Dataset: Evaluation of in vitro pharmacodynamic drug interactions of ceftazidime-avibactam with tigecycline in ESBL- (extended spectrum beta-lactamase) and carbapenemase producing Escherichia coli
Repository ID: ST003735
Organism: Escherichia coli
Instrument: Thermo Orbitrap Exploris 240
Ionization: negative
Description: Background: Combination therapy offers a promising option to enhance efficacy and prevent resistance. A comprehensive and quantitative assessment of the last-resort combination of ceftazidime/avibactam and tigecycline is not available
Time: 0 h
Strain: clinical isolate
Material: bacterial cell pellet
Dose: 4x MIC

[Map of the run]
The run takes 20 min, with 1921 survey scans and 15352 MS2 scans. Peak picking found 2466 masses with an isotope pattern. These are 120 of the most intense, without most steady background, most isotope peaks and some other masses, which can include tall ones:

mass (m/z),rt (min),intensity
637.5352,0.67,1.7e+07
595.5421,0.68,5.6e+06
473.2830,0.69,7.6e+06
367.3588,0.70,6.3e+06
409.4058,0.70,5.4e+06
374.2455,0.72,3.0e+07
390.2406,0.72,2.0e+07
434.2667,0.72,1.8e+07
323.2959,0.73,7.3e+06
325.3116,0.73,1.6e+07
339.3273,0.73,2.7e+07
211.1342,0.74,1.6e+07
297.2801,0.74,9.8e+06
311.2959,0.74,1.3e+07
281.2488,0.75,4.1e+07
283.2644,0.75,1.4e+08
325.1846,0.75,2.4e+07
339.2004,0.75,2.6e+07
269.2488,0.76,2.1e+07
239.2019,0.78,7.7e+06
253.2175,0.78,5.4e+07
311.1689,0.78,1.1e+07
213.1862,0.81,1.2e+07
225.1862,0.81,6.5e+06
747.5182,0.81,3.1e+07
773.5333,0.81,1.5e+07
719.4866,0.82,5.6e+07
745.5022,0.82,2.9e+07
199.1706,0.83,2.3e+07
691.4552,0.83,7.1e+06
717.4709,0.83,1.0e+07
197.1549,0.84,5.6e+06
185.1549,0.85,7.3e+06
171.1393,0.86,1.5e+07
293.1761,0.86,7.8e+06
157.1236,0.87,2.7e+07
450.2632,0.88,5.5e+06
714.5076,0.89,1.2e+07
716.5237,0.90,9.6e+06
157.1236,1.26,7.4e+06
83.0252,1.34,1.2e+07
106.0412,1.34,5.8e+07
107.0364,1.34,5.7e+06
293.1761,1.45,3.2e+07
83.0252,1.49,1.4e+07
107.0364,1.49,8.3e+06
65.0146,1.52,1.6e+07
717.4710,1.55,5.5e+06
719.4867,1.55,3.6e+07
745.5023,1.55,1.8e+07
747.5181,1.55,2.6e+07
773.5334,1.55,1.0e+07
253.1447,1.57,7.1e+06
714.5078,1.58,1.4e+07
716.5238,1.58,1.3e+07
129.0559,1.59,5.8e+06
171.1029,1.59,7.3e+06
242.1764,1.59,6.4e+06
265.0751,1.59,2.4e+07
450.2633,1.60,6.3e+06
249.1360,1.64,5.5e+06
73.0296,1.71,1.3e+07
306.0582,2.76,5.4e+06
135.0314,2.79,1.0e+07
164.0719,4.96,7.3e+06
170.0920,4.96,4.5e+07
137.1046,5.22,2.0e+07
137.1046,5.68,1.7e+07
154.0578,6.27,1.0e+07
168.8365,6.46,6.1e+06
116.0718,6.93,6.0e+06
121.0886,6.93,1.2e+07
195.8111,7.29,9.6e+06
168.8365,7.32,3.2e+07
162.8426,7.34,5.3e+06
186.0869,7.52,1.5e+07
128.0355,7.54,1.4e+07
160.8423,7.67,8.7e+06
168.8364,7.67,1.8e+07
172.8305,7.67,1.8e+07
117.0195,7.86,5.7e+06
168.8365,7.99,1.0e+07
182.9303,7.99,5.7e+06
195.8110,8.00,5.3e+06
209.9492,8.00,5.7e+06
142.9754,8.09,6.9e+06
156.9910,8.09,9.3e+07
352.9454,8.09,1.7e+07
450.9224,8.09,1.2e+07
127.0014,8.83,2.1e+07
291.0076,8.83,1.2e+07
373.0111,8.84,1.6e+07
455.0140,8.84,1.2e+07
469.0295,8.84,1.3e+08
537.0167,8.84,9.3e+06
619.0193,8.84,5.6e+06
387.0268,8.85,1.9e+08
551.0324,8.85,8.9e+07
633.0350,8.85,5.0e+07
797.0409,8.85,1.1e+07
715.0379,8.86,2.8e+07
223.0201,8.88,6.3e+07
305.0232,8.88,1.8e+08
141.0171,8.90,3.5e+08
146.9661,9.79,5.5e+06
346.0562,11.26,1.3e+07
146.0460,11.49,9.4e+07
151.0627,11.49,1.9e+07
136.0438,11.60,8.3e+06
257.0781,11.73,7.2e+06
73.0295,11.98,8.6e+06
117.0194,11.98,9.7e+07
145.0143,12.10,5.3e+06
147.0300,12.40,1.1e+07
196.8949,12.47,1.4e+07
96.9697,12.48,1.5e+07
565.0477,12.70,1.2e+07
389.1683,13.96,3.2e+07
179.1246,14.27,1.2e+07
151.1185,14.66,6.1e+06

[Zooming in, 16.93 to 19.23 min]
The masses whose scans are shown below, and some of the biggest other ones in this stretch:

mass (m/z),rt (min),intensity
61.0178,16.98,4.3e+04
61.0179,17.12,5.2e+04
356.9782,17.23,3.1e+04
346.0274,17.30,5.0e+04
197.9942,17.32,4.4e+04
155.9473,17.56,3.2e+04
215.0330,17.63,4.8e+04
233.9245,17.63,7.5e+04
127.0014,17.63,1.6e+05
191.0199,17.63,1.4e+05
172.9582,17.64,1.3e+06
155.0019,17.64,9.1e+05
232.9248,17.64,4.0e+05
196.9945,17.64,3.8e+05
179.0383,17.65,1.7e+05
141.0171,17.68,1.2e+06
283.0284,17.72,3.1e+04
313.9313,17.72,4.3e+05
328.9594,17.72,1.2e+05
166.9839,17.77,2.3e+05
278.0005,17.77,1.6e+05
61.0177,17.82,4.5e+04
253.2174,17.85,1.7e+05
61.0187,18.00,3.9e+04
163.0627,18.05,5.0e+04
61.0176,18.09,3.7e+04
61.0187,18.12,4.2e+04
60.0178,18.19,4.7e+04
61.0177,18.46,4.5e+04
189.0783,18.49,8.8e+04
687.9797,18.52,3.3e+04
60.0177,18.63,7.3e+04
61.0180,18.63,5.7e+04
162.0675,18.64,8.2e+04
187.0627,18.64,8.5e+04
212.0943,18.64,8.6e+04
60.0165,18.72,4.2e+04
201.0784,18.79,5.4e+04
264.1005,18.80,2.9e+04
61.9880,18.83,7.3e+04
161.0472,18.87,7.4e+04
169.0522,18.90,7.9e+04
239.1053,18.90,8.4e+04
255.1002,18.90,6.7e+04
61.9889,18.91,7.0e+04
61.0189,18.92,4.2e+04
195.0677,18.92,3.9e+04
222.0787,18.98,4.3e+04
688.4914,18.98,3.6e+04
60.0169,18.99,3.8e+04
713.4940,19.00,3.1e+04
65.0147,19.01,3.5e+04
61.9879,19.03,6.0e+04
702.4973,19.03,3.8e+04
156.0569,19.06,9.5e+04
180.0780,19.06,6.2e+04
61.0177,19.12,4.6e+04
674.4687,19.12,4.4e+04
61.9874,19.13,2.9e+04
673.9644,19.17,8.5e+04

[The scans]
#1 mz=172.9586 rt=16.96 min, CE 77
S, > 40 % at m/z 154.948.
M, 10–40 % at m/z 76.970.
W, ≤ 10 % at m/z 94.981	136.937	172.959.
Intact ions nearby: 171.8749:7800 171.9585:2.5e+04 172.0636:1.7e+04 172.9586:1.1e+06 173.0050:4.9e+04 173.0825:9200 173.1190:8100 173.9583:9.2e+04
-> Reads as inorganic or metal-containing ion. Estimated probability 0.80.

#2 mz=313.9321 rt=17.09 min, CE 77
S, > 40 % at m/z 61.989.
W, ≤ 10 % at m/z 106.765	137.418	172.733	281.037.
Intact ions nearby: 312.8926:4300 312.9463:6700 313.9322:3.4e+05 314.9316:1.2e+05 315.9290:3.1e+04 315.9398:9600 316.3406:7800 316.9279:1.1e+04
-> Reads as inorganic or metal-containing ion. This scan alone may not settle the call. Estimated probability 0.78.

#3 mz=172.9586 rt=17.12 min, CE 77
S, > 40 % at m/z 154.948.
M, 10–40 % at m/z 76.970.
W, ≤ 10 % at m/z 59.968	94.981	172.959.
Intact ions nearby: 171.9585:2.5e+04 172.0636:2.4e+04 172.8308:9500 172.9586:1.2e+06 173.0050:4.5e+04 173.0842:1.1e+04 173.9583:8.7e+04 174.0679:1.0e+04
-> Reads as inorganic or metal-containing ion. Estimated probability 0.80.

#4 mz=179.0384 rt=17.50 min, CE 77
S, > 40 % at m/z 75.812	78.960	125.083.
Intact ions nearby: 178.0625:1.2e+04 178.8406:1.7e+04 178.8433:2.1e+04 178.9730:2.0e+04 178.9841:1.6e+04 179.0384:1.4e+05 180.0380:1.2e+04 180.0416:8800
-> Best ion formula, uncertain: C6H11O4S-. This scan alone may not settle the call. Much of the strong signal is not assigned to this ion.

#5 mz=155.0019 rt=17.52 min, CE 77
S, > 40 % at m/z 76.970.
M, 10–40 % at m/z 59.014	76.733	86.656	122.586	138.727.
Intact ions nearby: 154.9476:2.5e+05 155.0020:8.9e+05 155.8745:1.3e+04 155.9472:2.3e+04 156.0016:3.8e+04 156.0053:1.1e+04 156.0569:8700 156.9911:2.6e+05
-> Best ion formula, uncertain: C3H7O5S-. Estimated probability 0.72.
Possible structures (probability): LLQ, O=S(=O)(O)CC(O)CO as [M-H]-, p=0.06 | methyl hydroxymethanesulfinate, COS(=O)CO as [M+HCOO]-, p=0.04 | 1,2,3-trihydroxypropane-1-sulfinic acid, O=S(O)C(O)C(O)CO as [M-H]-, p=0.04 | none of these, p=0.86
Peaks: 76.970 = CHO2S- (loss of C2H6O3) | 59.014 = C2H3O2- (loss of CH4O3S)

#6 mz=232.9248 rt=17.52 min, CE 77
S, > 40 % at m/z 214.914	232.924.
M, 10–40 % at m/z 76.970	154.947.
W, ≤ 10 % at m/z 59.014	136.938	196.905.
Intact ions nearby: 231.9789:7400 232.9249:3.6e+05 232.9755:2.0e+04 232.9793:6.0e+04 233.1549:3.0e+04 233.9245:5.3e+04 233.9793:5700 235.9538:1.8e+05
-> Reads as inorganic or metal-containing ion. Estimated probability 0.80.

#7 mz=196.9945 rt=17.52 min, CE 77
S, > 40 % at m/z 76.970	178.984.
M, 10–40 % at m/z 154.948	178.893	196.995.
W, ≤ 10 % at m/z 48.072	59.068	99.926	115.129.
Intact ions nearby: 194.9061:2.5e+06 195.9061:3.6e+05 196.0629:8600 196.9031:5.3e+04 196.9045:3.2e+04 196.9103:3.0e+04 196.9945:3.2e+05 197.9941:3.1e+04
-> Reads as inorganic or metal-containing ion. Estimated probability 0.80.

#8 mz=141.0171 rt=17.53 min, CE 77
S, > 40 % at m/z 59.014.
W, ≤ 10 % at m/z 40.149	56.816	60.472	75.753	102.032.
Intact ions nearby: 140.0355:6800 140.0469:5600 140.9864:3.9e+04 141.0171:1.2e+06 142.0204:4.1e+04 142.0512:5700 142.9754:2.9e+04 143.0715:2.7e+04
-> Best ion formula, uncertain: C4H6NaO4-. This ion alone may not settle the call. Estimated probability 0.86.
Peaks: 59.014 = C2H3O2- (loss of C2H3NaO2)

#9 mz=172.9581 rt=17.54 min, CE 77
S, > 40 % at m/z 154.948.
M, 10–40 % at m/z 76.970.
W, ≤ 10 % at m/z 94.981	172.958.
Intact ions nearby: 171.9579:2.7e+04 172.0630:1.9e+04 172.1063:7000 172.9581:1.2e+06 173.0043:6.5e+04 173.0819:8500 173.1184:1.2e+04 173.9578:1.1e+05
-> Reads as inorganic or metal-containing ion. Estimated probability 0.80.

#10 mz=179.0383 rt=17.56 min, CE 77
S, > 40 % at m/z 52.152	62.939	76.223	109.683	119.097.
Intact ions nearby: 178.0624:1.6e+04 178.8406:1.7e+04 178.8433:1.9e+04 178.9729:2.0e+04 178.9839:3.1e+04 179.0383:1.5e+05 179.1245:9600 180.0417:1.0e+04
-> Best ion formula, uncertain: C6H11O4S-. This scan alone may not settle the call. Much of the strong signal is not assigned to this ion.

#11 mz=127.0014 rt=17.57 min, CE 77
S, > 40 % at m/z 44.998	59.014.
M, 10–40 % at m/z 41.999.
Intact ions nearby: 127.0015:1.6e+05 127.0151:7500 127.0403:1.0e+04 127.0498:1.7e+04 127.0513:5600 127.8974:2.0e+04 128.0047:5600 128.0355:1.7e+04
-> Probably not a sample metabolite as such: salt cluster ion, C3H4O4Na-. Estimated probability 0.97.

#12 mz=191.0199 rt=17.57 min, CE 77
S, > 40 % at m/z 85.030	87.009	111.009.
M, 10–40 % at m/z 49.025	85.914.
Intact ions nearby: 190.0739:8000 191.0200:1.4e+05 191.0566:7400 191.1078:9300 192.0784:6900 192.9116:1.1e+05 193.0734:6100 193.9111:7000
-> Tentatively Citric acid, O=C(O)CC(O)(CC(=O)O)C(=O)O or a related isomer (C6H8O7, [M-H]-). Estimated probability 0.63.
Possible structures for C6H8O7 [M-H]- (probability): Citric acid, O=C(O)CC(O)(CC(=O)O)C(=O)O, p=0.48 | 2-(dioxiran-3-ylmethyl)-2-hydroxybutanedioic acid, O=C(O)CC(O)(CC1OO1)C(=O)O, p=0.09 | 4,5-dehydro-glucuronic acid, O=C(O)C1=C(O)C(O)C(O)C(O)O1, p=0.06 | none of these, p=0.37
Peaks: 111.009 = C5H3O3- (loss of CH4O4) | 87.009 = C3H3O3- | 85.030 = C4H5O2-

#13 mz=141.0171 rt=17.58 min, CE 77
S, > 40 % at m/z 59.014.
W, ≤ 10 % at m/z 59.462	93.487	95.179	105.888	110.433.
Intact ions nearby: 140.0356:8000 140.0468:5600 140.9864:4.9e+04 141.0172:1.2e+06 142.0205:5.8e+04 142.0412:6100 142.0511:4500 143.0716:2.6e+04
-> Best ion formula, uncertain: C4H6NaO4-. This ion alone may not settle the call. Estimated probability 0.85.
Peaks: 59.014 = C2H3O2- (loss of C2H3NaO2)

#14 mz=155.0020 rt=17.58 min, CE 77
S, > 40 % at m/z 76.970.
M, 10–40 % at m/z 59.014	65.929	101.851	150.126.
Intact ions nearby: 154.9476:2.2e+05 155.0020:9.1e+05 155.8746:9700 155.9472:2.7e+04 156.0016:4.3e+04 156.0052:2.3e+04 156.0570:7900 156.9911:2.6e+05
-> Best ion formula, uncertain: C3H7O5S-. Estimated probability 0.83.
Possible structures for C3H8O5S [M-H]- (probability): methyl 2,2-dihydroxyethanesulfonate, COS(=O)(=O)CC(O)O, p=0.10 | 2-hydroxypropan-2-yl hydrogen sulfate, CC(C)(O)OS(=O)(=O)O, p=0.04 | none of these, p=0.86
Peaks: 76.970 = CHO2S- (loss of C2H6O3) | 59.014 = C2H3O2- (loss of CH4O3S)

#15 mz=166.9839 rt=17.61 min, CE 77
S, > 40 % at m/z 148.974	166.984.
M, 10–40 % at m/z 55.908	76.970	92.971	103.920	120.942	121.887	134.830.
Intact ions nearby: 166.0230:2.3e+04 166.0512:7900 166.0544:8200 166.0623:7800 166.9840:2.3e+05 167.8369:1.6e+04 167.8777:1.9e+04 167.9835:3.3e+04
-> Reads as inorganic or metal-containing ion. Estimated probability 0.80.

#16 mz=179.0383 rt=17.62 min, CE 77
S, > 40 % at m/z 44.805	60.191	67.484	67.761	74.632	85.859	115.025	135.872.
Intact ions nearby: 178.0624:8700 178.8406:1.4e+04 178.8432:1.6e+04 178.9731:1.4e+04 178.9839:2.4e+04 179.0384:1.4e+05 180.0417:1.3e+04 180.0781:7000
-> Best ion formula, uncertain: C6H11O4S-. This scan alone may not settle the call. Much of the strong signal is not assigned to this ion.

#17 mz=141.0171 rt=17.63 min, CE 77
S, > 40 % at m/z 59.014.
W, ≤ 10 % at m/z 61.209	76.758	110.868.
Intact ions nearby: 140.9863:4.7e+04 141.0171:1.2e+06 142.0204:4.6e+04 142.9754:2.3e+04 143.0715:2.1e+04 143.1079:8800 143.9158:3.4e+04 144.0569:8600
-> Best ion formula, uncertain: C4H6NaO4-. This ion alone may not settle the call. Estimated probability 0.86.
Peaks: 59.014 = C2H3O2- (loss of C2H3NaO2)

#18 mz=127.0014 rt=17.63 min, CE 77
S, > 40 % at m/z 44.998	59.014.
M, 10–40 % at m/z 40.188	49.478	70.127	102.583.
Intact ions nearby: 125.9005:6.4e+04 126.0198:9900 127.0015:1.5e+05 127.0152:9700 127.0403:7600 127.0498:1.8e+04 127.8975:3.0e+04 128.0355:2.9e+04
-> Probably not a sample metabolite as such: salt cluster ion, C3H4O4Na-. Estimated probability 0.97.

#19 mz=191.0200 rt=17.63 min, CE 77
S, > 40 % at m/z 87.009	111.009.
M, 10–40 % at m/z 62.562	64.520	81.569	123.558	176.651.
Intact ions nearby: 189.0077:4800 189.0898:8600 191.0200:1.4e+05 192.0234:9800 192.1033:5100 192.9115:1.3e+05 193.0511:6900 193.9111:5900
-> Likely Citric acid, O=C(O)CC(O)(CC(=O)O)C(=O)O (C6H8O7, [M-H]-). Estimated probability 0.82. Likely class: Carboxylic acids and derivatives. This scan alone may not settle the call.
Possible structures for C6H8O7 [M-H]- (probability): Citric acid, O=C(O)CC(O)(CC(=O)O)C(=O)O, p=0.82 | none of these, p=0.18
Peaks: 111.009 = C5H3O3- (loss of CH4O4) | 87.009 = C3H3O3-

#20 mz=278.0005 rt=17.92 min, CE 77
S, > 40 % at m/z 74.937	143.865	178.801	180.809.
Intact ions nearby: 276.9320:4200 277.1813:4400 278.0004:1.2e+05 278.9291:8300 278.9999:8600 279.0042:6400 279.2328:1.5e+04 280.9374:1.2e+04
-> Reads as inorganic or metal-containing ion. Estimated probability 0.65.

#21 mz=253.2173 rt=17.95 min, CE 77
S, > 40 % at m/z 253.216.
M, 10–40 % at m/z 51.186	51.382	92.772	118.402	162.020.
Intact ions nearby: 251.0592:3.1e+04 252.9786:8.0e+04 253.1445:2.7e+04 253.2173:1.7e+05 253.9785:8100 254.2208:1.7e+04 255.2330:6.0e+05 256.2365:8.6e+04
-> Ion formula C16H29O2-; adduct and structure open. This scan alone may not settle the call.

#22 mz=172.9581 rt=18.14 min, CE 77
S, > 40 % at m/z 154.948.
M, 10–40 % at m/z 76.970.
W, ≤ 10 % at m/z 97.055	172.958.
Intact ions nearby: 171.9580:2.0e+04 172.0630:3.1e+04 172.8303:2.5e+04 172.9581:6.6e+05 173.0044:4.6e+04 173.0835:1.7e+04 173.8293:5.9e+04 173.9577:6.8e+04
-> Best ion formula, uncertain: C2H5O5S2-. This scan alone may not settle the call. Estimated probability 0.77.
Peaks: 172.958 = C2H5O5S2- precursor | 154.948 = C2H3O4S2- (loss of H2O) | 76.970 = CHO2S- (loss of CH4O3S)

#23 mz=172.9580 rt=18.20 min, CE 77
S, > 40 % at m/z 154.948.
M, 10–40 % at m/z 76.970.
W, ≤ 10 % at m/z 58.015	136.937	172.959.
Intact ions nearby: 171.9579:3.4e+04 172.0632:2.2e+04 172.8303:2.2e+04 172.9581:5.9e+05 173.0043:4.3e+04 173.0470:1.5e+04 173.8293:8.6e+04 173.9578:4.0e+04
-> Best ion formula, uncertain: C2H5O5S2-. This scan alone may not settle the call. Estimated probability 0.77.
Peaks: 172.959 = C2H5O5S2- precursor | 154.948 = C2H3O4S2- (loss of H2O) | 76.970 = CHO2S- (loss of CH4O3S)

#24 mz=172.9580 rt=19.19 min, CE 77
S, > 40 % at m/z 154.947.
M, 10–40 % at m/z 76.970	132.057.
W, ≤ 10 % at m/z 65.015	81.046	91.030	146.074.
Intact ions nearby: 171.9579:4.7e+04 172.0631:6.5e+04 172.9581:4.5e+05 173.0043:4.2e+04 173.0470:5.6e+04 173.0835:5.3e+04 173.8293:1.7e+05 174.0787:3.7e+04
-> Best ion formula, uncertain: C2H5O5S2-. This scan alone may not settle the call. Estimated probability 0.84.
Peaks: 154.947 = C2H3O4S2- (loss of H2O) | 76.970 = CHO2S- (loss of CH4O3S)

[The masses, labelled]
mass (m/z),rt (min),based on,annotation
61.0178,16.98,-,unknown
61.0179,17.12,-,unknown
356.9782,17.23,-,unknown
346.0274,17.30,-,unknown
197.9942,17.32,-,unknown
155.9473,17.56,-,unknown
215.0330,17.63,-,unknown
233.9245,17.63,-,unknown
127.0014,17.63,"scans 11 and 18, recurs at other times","probably a salt cluster ion (perhaps background, or a peak's tail)"
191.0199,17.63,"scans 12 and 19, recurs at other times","likely Citric acid, C6H8O7 [M-H]- (perhaps background, or a peak's tail)"
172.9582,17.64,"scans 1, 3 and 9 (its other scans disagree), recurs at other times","probably an inorganic or metal-containing ion (perhaps background, or a peak's tail)"
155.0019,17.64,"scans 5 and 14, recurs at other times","tentatively C3H7O5S- (perhaps background, or a peak's tail)"
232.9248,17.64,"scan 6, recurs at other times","probably an inorganic or metal-containing ion (perhaps background, or a peak's tail)"
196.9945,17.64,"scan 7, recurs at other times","probably an inorganic or metal-containing ion (perhaps background, or a peak's tail)"
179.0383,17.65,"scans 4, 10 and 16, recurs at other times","tentatively C6H11O4S- (the spectrum may be mixed) (perhaps background, or a peak's tail)"
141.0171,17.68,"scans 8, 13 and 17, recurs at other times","tentatively C4H6NaO4- (perhaps background, or a peak's tail)"
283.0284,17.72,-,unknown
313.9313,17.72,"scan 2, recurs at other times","probably an inorganic or metal-containing ion (perhaps background, or a peak's tail)"
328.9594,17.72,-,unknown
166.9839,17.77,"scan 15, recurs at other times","probably an inorganic or metal-containing ion (perhaps background, or a peak's tail)"
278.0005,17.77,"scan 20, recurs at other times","probably an inorganic or metal-containing ion (perhaps background, or a peak's tail)"
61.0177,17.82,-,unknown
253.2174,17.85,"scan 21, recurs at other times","probably C16H29O2- (perhaps background, or a peak's tail)"
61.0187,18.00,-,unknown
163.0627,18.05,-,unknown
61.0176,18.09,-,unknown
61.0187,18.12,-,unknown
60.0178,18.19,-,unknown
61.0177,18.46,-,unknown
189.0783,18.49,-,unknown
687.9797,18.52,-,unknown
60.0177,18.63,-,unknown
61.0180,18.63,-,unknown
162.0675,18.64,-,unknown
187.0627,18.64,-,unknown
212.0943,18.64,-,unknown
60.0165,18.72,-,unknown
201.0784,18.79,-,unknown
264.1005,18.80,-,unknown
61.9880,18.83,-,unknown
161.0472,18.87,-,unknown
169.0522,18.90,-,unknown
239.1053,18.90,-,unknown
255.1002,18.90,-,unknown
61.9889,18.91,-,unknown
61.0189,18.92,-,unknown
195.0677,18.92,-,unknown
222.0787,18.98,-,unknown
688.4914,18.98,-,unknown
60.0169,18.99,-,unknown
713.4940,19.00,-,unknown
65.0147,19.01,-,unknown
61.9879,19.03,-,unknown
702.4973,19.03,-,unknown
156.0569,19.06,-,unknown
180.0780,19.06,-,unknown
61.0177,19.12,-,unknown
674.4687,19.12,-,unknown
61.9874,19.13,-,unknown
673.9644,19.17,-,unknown